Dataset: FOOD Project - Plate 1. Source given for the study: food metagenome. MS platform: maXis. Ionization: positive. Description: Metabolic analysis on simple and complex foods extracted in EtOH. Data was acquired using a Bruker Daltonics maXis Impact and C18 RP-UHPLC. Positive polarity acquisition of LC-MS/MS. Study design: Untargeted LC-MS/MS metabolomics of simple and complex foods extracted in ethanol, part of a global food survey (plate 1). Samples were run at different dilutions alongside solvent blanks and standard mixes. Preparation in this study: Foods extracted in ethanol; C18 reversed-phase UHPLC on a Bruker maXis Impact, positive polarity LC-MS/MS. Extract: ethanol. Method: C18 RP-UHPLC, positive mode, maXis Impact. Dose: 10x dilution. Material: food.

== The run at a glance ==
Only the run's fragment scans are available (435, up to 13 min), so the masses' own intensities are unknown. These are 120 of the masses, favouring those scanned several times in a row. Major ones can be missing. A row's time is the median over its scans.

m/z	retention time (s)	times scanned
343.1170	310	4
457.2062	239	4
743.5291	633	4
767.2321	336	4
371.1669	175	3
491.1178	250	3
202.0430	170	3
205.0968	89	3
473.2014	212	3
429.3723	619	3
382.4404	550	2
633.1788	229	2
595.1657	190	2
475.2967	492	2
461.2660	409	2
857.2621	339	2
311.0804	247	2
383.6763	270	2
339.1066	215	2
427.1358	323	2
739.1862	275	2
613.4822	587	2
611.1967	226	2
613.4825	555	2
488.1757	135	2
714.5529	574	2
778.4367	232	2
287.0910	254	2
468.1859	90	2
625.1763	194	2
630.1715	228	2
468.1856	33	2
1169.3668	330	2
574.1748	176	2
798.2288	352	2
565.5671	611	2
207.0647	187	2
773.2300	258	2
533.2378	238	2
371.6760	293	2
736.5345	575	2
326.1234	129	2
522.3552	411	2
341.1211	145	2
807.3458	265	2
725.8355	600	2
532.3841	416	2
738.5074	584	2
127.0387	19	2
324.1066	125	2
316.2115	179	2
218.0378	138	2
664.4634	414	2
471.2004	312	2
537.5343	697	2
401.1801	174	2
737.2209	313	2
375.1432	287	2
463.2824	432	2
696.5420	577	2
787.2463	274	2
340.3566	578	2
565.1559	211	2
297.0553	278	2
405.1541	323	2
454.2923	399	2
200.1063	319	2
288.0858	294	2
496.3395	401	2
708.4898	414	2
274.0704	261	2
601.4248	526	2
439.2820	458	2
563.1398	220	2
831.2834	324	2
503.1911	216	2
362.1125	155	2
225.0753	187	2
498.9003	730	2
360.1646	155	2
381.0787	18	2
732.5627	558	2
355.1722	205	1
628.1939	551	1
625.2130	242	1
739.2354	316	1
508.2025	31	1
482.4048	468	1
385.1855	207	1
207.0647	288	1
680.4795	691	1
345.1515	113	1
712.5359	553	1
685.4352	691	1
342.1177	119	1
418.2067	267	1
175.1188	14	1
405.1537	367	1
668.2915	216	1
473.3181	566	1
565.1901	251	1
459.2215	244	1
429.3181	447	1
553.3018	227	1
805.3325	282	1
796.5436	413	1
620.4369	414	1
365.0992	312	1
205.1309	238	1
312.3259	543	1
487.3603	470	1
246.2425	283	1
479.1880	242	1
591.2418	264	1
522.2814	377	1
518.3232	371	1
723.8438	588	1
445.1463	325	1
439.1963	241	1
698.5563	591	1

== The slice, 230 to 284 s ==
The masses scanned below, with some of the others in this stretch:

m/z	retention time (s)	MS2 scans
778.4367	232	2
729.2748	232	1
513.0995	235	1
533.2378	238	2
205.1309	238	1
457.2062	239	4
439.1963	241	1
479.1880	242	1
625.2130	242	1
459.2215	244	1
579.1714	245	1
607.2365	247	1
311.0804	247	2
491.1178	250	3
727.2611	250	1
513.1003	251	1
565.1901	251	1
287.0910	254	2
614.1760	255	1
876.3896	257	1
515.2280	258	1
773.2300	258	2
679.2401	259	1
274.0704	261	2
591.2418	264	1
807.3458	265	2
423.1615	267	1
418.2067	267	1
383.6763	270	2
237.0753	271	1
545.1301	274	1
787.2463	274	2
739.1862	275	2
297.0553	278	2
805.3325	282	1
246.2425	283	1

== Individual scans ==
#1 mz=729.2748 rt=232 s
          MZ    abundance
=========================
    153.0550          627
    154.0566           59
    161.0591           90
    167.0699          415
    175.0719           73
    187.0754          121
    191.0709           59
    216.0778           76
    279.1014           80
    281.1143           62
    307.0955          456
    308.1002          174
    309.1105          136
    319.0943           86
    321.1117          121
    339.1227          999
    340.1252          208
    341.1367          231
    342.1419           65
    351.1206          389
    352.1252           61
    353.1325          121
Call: The ion is C37H45O15+. Confidence 0.92.
Peak formulas, by exact mass:
  153.0550 = C8H9O3+
  161.0591 = C10H9O2+
  167.0699 = C9H11O3+
  187.0754 = C12H11O2+
  191.0709 = C11H11O3+
  279.1014 = C18H15O3+
  307.0955 = C19H15O4+
  321.1117 = C20H17O4+
  339.1227 = C20H19O5+
  341.1367 = C20H21O5+
  353.1325 = C28H17+

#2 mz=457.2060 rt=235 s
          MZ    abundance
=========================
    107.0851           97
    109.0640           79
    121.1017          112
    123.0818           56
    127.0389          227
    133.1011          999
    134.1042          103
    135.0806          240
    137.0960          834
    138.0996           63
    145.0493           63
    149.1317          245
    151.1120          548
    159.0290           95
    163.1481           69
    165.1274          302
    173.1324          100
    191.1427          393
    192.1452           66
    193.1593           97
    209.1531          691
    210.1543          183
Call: C22H33O10+; most likely C22H32O10 as [M+H]+. No structure assigned. Confidence 0.94.
Peak formulas, by exact mass:
  107.0851 = C8H11+
  109.0640 = C7H9O+
  121.1017 = C9H13+
  127.0389 = C6H7O3+
  133.1011 = C10H13+
  135.0806 = C9H11O+
  137.0960 = C9H13O+
  145.0493 = C6H9O4+
  149.1317 = C11H17+
  151.1120 = C10H15O+
  159.0290 = C6H7O5+
  163.1481 = C12H19+
  165.1274 = C11H17O+
  173.1324 = C13H17+
  191.1427 = C13H19O+
  193.1593 = C13H21O+
  209.1531 = C13H21O2+
Candidates for C22H32O10 [M+H]+, with the chance of each:
  CC1=CC(=O)CC(C)(C)C1C=CC(C)OC1OC(COC(=O)CC(=O)O)C(O)C(O)C1O (in silico), p=0.19
  none of these, p=0.81

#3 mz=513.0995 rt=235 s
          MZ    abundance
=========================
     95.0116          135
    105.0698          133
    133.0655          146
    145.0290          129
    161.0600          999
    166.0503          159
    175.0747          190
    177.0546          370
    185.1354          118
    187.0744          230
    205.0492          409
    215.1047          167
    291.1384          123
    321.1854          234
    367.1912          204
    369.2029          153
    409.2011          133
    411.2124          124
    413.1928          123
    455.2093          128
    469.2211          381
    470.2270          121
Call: Ion formula probably C23H22NaO12+. Confidence 0.80.
Peak formulas, by exact mass:
  105.0698 = C8H9+
  133.0655 = C9H9O+
  145.0290 = C9H5O2+
  161.0600 = C10H9O2+
  175.0747 = C11H11O2+
  177.0546 = C10H9O3+
  187.0744 = C12H11O2+
  205.0492 = C11H9O4+
  215.1047 = C12H16NaO2+

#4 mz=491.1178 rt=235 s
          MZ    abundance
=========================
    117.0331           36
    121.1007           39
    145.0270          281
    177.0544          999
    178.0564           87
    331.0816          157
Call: C23H23O12+; most likely C23H22O12 as [M+H]+. No structure assigned. Confidence 0.88.
Peak formulas, by exact mass:
  177.0544 = C10H9O3+
  331.0816 = C17H15O7+

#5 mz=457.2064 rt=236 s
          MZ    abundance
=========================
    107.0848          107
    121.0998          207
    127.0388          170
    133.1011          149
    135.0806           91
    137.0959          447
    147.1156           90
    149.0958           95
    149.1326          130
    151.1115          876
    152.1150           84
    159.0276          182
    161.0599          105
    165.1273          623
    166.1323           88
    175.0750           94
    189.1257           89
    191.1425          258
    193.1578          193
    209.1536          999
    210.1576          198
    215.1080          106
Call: C22H33O10+; most likely C22H32O10 as [M+H]+. No structure assigned. Confidence 0.94. Likely class: Fatty Acyls.
Peak formulas, by exact mass:
  107.0848 = C8H11+
  127.0388 = C6H7O3+
  133.1011 = C10H13+
  135.0806 = C9H11O+
  137.0959 = C9H13O+
  149.0958 = C10H13O+
  149.1326 = C11H17+
  151.1115 = C10H15O+
  159.0276 = C6H7O5+
  161.0599 = C10H9O2+
  165.1273 = C11H17O+
  175.0750 = C11H11O2+
  191.1425 = C13H19O+
  193.1578 = C13H21O+
  209.1536 = C13H21O2+
Candidates for C22H32O10 [M+H]+, with the chance of each:
  CC1=CC(=O)CC(C)(C)C1C=CC(C)OC1OC(COC(=O)CC(=O)O)C(O)C(O)C1O (in silico), p=0.15
  none of these, p=0.85

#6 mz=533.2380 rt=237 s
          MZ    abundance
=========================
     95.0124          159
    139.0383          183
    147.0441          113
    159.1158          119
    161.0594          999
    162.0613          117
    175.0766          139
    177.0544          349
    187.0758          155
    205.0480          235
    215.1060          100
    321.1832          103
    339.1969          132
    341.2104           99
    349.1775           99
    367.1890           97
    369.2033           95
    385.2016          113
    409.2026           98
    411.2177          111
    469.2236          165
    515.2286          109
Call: C28H37O10+; most likely C28H36O10 as [M+H]+. No structure assigned. Confidence 0.95.
Peak formulas, by exact mass:
  95.0124 = C5H3O2+
  139.0383 = C7H7O3+
  147.0441 = C9H7O2+
  159.1158 = C12H15+
  161.0594 = C10H9O2+
  177.0544 = C10H9O3+
  187.0758 = C12H11O2+
  215.1060 = C14H15O2+
  341.2104 = C22H29O3+
  367.1890 = C23H27O4+
  385.2016 = C23H29O5+
  411.2177 = C25H31O5+
  515.2286 = C28H35O9+
Candidates for C28H36O10 [M+H]+, with the chance of each:
  Nomilinic acid, CC(=O)OC(CC(=O)O)C1(C)C(C(C)(C)O)CC(=O)C2(C)C1CCC1(C)C(c3ccoc3)OC(=O)C3OC312, p=0.41
  CC(=O)OC1CC(=O)OCC12C(C(C)(C)O)CC(O)C1(C)C2CCC2(C)C(c3ccoc3)OC(=O)C3OC321, p=0.03
  CC(=O)OC1CC2C(C)(C)OC(=O)CC(O)C2(C)C2C(O)CC3(C)C(c4ccoc4)OC(=O)C4OC43C12C, p=0.03
  CC(=O)OC1CC(=O)OC(C)(C)C2C(O)C(O)C3(C)C(CCC4(C)C(c5ccoc5)OC(=O)C5OC543)C12C (in silico), p=0.03
  CC(=O)OC(C)(C)C1C(=O)CC2(C)C(CCC3(C)C(c4ccoc4)OC(=O)C4OC432)C1(C)C(O)CC(=O)O, p=0.03
  none of these, p=0.47

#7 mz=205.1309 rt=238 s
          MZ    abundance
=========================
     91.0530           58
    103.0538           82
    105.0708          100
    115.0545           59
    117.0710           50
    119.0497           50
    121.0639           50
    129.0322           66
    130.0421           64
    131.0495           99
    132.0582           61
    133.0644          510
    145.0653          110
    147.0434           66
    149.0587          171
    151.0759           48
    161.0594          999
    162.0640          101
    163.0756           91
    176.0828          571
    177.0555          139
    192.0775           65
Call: No annotation.

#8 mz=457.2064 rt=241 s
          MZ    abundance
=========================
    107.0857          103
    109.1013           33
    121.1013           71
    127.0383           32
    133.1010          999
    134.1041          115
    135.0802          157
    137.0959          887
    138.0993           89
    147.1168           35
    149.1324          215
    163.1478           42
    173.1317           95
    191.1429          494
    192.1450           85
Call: The ion is C22H33O10+. Confidence 0.98. Likely class: Fatty Acyls.
Peak formulas, by exact mass:
  107.0857 = C8H11+
  121.1013 = C9H13+
  133.1010 = C10H13+
  135.0802 = C9H11O+
  137.0959 = C9H13O+
  149.1324 = C11H17+
  163.1478 = C12H19+
  173.1317 = C13H17+
  191.1429 = C13H19O+

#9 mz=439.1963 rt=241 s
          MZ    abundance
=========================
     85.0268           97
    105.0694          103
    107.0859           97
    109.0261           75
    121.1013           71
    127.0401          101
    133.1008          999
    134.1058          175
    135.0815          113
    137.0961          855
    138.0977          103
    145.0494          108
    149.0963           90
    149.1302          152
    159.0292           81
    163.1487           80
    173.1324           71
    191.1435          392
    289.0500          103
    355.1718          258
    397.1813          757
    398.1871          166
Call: Ion formula probably C22H31O9+. This ion alone may not settle the call. Confidence 0.68.
Peak formulas, by exact mass:
  105.0694 = C8H9+
  107.0859 = C8H11+
  121.1013 = C9H13+
  133.1008 = C10H13+
  137.0961 = C9H13O+
  145.0494 = C6H9O4+
  149.0963 = C10H13O+
  159.0292 = C6H7O5+
  163.1487 = C12H19+
  173.1324 = C13H17+
  191.1435 = C13H19O+

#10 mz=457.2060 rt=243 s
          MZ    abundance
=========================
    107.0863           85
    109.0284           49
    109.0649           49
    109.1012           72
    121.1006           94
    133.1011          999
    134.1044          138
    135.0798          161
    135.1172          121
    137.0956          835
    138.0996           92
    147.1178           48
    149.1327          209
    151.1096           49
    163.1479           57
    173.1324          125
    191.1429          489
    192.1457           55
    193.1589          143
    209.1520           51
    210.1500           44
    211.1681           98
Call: The ion is C22H33O10+. Confidence 1.00.
Peak formulas, by exact mass:
  107.0863 = C8H11+
  109.0284 = C6H5O2+
  109.0649 = C7H9O+
  109.1012 = C8H13+
  121.1006 = C9H13+
  133.1011 = C10H13+
  135.0798 = C9H11O+
  135.1172 = C10H15+
  137.0956 = C9H13O+
  149.1327 = C11H17+
  163.1479 = C12H19+
  173.1324 = C13H17+
  191.1429 = C13H19O+
  193.1589 = C13H21O+
  211.1681 = C13H23O2+

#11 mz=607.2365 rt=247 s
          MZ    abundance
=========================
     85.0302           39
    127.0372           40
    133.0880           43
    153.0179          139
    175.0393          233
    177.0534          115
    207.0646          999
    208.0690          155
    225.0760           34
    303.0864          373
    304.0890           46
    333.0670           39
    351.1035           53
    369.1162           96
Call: C30H39O13+; most likely C30H38O13 as [M+H]+. No structure assigned. Confidence 0.73.
Peak formulas, by exact mass:
  153.0179 = C7H5O4+
  175.0393 = C10H7O3+
  207.0646 = C11H11O4+
  303.0864 = C16H15O6+
  369.1162 = C17H21O9+

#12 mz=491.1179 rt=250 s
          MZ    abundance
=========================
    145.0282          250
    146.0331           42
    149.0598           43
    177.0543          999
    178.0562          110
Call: The ion is C23H23O12+. Confidence 0.98.
Peak formulas, by exact mass:
  145.0282 = C9H5O2+
  149.0598 = C9H9O2+
  177.0543 = C10H9O3+

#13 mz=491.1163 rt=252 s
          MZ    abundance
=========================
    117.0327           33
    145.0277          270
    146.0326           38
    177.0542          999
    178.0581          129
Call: The ion is C23H23O12+. Confidence 0.98.
Peak formulas, by exact mass:
  145.0277 = C9H5O2+
  177.0542 = C10H9O3+

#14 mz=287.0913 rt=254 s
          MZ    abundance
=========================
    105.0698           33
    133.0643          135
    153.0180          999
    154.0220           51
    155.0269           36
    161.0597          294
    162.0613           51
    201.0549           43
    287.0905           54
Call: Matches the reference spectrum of isosakuranetin. Formula C16H14O5, ion [M+H]+, structure COc1ccc(C2CC(=O)c3c(O)cc(O)cc3O2)cc1.
Peak formulas, by exact mass:
  105.0698 = C8H9+
  133.0643 = C9H9O+
  153.0180 = C7H5O4+
  161.0597 = C10H9O2+
  287.0905 = precursor

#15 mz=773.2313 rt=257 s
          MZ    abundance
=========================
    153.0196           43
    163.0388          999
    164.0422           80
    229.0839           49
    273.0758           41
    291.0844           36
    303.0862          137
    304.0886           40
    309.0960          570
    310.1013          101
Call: Tentatively COc1ccc(C2CC(=O)c3c(O)cc(OC4OC(COC5OC(C)C(O)C(O)C5O)C(O)C(OC(=O)C=Cc5ccc(O)c(O)c5)C4O)cc3O2)cc1O or a related isomer (C37H40O18, [M+H]+). Confidence 0.51.
Peak formulas, by exact mass:
  163.0388 = C9H7O3+
  273.0758 = C15H13O5+
  303.0862 = C16H15O6+
  309.0960 = C15H17O7+

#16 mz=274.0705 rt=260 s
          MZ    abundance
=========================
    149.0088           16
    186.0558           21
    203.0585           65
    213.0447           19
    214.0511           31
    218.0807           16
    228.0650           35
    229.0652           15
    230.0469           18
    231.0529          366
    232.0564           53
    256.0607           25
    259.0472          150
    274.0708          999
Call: C14H12NO5+; most likely C14H11NO5 as [M+H]+. No structure assigned. Confidence 0.98.
Peak formulas, by exact mass:
  218.0807 = C12H12NO3+
  228.0650 = C13H10NO3+
  231.0529 = C12H9NO4+•
  256.0607 = C14H10NO4+
  259.0472 = C13H9NO5+•
  274.0708 = precursor

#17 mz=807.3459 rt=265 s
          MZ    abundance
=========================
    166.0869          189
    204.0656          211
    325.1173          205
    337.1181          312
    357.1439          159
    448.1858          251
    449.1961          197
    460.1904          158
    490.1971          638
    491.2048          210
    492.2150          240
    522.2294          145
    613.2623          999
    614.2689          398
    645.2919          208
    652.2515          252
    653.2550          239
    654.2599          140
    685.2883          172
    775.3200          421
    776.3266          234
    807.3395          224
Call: C41H51N4O13+; most likely C41H50N4O13 as [M+H]+. No structure assigned. Confidence 0.93.
Peak formulas, by exact mass:
  166.0869 = C9H12NO2+
  204.0656 = C11H10NO3+
  325.1173 = C18H17N2O4+
  337.1181 = C19H17N2O4+
  357.1439 = C19H21N2O5+
  448.1858 = C25H26N3O5+
  490.1971 = C27H28N3O6+
  491.2048 = C29H31O7+
  522.2294 = C21H36N3O12+
  614.2689 = C31H40N3O10+
  645.2919 = C35H41N4O8+
  653.2550 = C33H39N3O11+•
  685.2883 = C37H41N4O9+
  775.3200 = C40H47N4O12+
  776.3266 = C40H48N4O12+•
  807.3395 = precursor
Candidates for C41H50N4O13 [M+H]+, with the chance of each:
  C=CC1=C(C)C(Cc2[nH]c(C3c4[nH]c(Cc5[nH]c(C=O)c(C)c5CCOC5OC(CO)C(O)C(O)C5O)c(C)c4C(=O)C3C(=O)OC)c(CCC(=O)O)c2C)NC1=O, p=0.50
  none of these, p=0.50

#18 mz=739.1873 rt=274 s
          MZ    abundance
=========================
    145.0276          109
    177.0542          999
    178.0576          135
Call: Ion formula probably C36H35O17+. Confidence 0.62.
Peak formulas, by exact mass:
  145.0276 = C9H5O2+
  177.0542 = C10H9O3+

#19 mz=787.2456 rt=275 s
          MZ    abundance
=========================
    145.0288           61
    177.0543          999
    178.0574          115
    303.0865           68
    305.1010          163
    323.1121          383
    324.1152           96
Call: The ion is C38H43O18+. Confidence 0.98. Likely class: Flavonoids.
Peak formulas, by exact mass:
  145.0288 = C9H5O2+
  177.0543 = C10H9O3+
  303.0865 = C16H15O6+
  305.1010 = C16H17O6+
  323.1121 = C16H19O7+

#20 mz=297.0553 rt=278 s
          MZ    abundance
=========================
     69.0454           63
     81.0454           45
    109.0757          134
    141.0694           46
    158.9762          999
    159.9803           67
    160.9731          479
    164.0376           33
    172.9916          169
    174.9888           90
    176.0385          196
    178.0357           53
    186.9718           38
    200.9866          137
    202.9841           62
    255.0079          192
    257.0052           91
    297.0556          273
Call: imazalil, C14H14Cl2N2O, [M+H]+, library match (level 2). SMILES C=CCOC(Cn1ccnc1)c1ccc(Cl)cc1Cl Isomers are not excluded.
Peak formulas, by exact mass:
  81.0454 = C4H5N2+ (piece *Cn1ccnc1)
  109.0757 = C6H9N2+
  141.0694 = C11H9+
  158.9762 = C7H5Cl2+
  172.9916 = C8H7Cl2+
  176.0385 = C11H9Cl+•
  186.9718 = C8H5Cl2O+
  200.9866 = C9H7Cl2O+
  255.0079 = C11H9Cl2N2O+
  297.0556 = precursor

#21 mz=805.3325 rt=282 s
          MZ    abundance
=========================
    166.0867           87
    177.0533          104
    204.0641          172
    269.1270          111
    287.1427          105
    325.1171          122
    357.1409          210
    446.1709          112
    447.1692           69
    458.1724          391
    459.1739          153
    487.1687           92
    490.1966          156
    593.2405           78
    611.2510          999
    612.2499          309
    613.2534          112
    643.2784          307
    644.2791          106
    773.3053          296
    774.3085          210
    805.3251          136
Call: Tentatively Ep-PxB-5, C=CC1=C(C)C(=Cc2[nH]c(C3c4[nH]c(Cc5[nH]c(C=O)c(C)c5CCOC5OC(CO)C(O)C(O)C5O)c(C)c4C(=O)C3C(=O)OC)c(CCC(=O)O)c2C)NC1=O or a related isomer (C41H48N4O13, [M+H]+). Confidence 0.58.
Peak formulas, by exact mass:
  166.0867 = C9H12NO2+
  177.0533 = C8H7N3O2+•
  204.0641 = C9H8N4O2+•
  287.1427 = C21H19O+
  325.1171 = C18H17N2O4+
  357.1409 = C14H21N4O7+
  446.1709 = C25H24N3O5+
  447.1692 = C29H23N2O3+
  487.1687 = C24H27N2O9+
  490.1966 = C27H28N3O6+
  643.2784 = C40H39N2O6+
  774.3085 = C40H46N4O12+•
  805.3251 = precursor

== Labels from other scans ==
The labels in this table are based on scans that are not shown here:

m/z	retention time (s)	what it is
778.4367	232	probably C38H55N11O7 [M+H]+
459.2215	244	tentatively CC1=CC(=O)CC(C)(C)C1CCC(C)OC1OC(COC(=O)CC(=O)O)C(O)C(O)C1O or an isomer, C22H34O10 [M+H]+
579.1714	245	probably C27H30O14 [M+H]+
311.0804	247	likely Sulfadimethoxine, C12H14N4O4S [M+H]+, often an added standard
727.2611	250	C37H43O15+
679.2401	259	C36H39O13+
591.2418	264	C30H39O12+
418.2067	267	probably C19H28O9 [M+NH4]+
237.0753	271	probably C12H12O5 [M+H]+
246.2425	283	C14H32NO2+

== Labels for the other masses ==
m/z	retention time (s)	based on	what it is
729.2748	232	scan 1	C37H45O15+
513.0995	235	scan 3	tentatively C23H22NaO12+
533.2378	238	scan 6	probably C28H36O10 [M+H]+
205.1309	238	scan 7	no label
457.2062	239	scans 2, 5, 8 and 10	probably C22H32O10 [M+H]+
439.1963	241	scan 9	tentatively C22H31O9+
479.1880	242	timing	probably [M+Na]+ of the molecule that gives 457.2062 (C22H32O10)
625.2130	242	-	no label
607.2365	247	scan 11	probably C30H38O13 [M+H]+
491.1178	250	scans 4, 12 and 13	probably C23H22O12 [M+H]+
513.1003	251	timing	probably [M+Na]+ of the molecule that gives 491.1178 (C23H22O12)
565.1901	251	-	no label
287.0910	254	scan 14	putatively isosakuranetin, C16H14O5 [M+H]+
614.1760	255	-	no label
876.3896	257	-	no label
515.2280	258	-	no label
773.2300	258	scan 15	tentatively COc1ccc(C2CC(=O)c3c(O)cc(OC4OC(COC5OC(C)C(O)C(O)C5O)C(O)C(OC(=O)C=Cc5ccc(O)c(O)c5)C4O)cc3O2)cc1O or an isomer, C37H40O18 [M+H]+
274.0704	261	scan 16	probably C14H11NO5 [M+H]+
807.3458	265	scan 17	probably C41H50N4O13 [M+H]+
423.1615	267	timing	probably [M+Na]+ of the molecule that gives 418.2067 (C19H28O9)
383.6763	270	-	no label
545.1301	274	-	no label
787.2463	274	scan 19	C38H43O18+
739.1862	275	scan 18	tentatively C36H35O17+
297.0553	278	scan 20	putatively imazalil, C14H14Cl2N2O [M+H]+
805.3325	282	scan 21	tentatively Ep-PxB-5 or an isomer, C41H48N4O13 [M+H]+

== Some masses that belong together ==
- At 239 s, 2 masses probably come from one molecule, C22H32O10: 457.2062 [M+H]+ and 479.1880 [M+Na]+.
- At 250 s, 2 masses probably come from one molecule, C23H22O12: 491.1178 [M+H]+ and 513.1003 [M+Na]+.
- At 267 s, 2 masses probably come from one molecule, C19H28O9: 418.2067 [M+NH4]+ and 423.1615 [M+Na]+.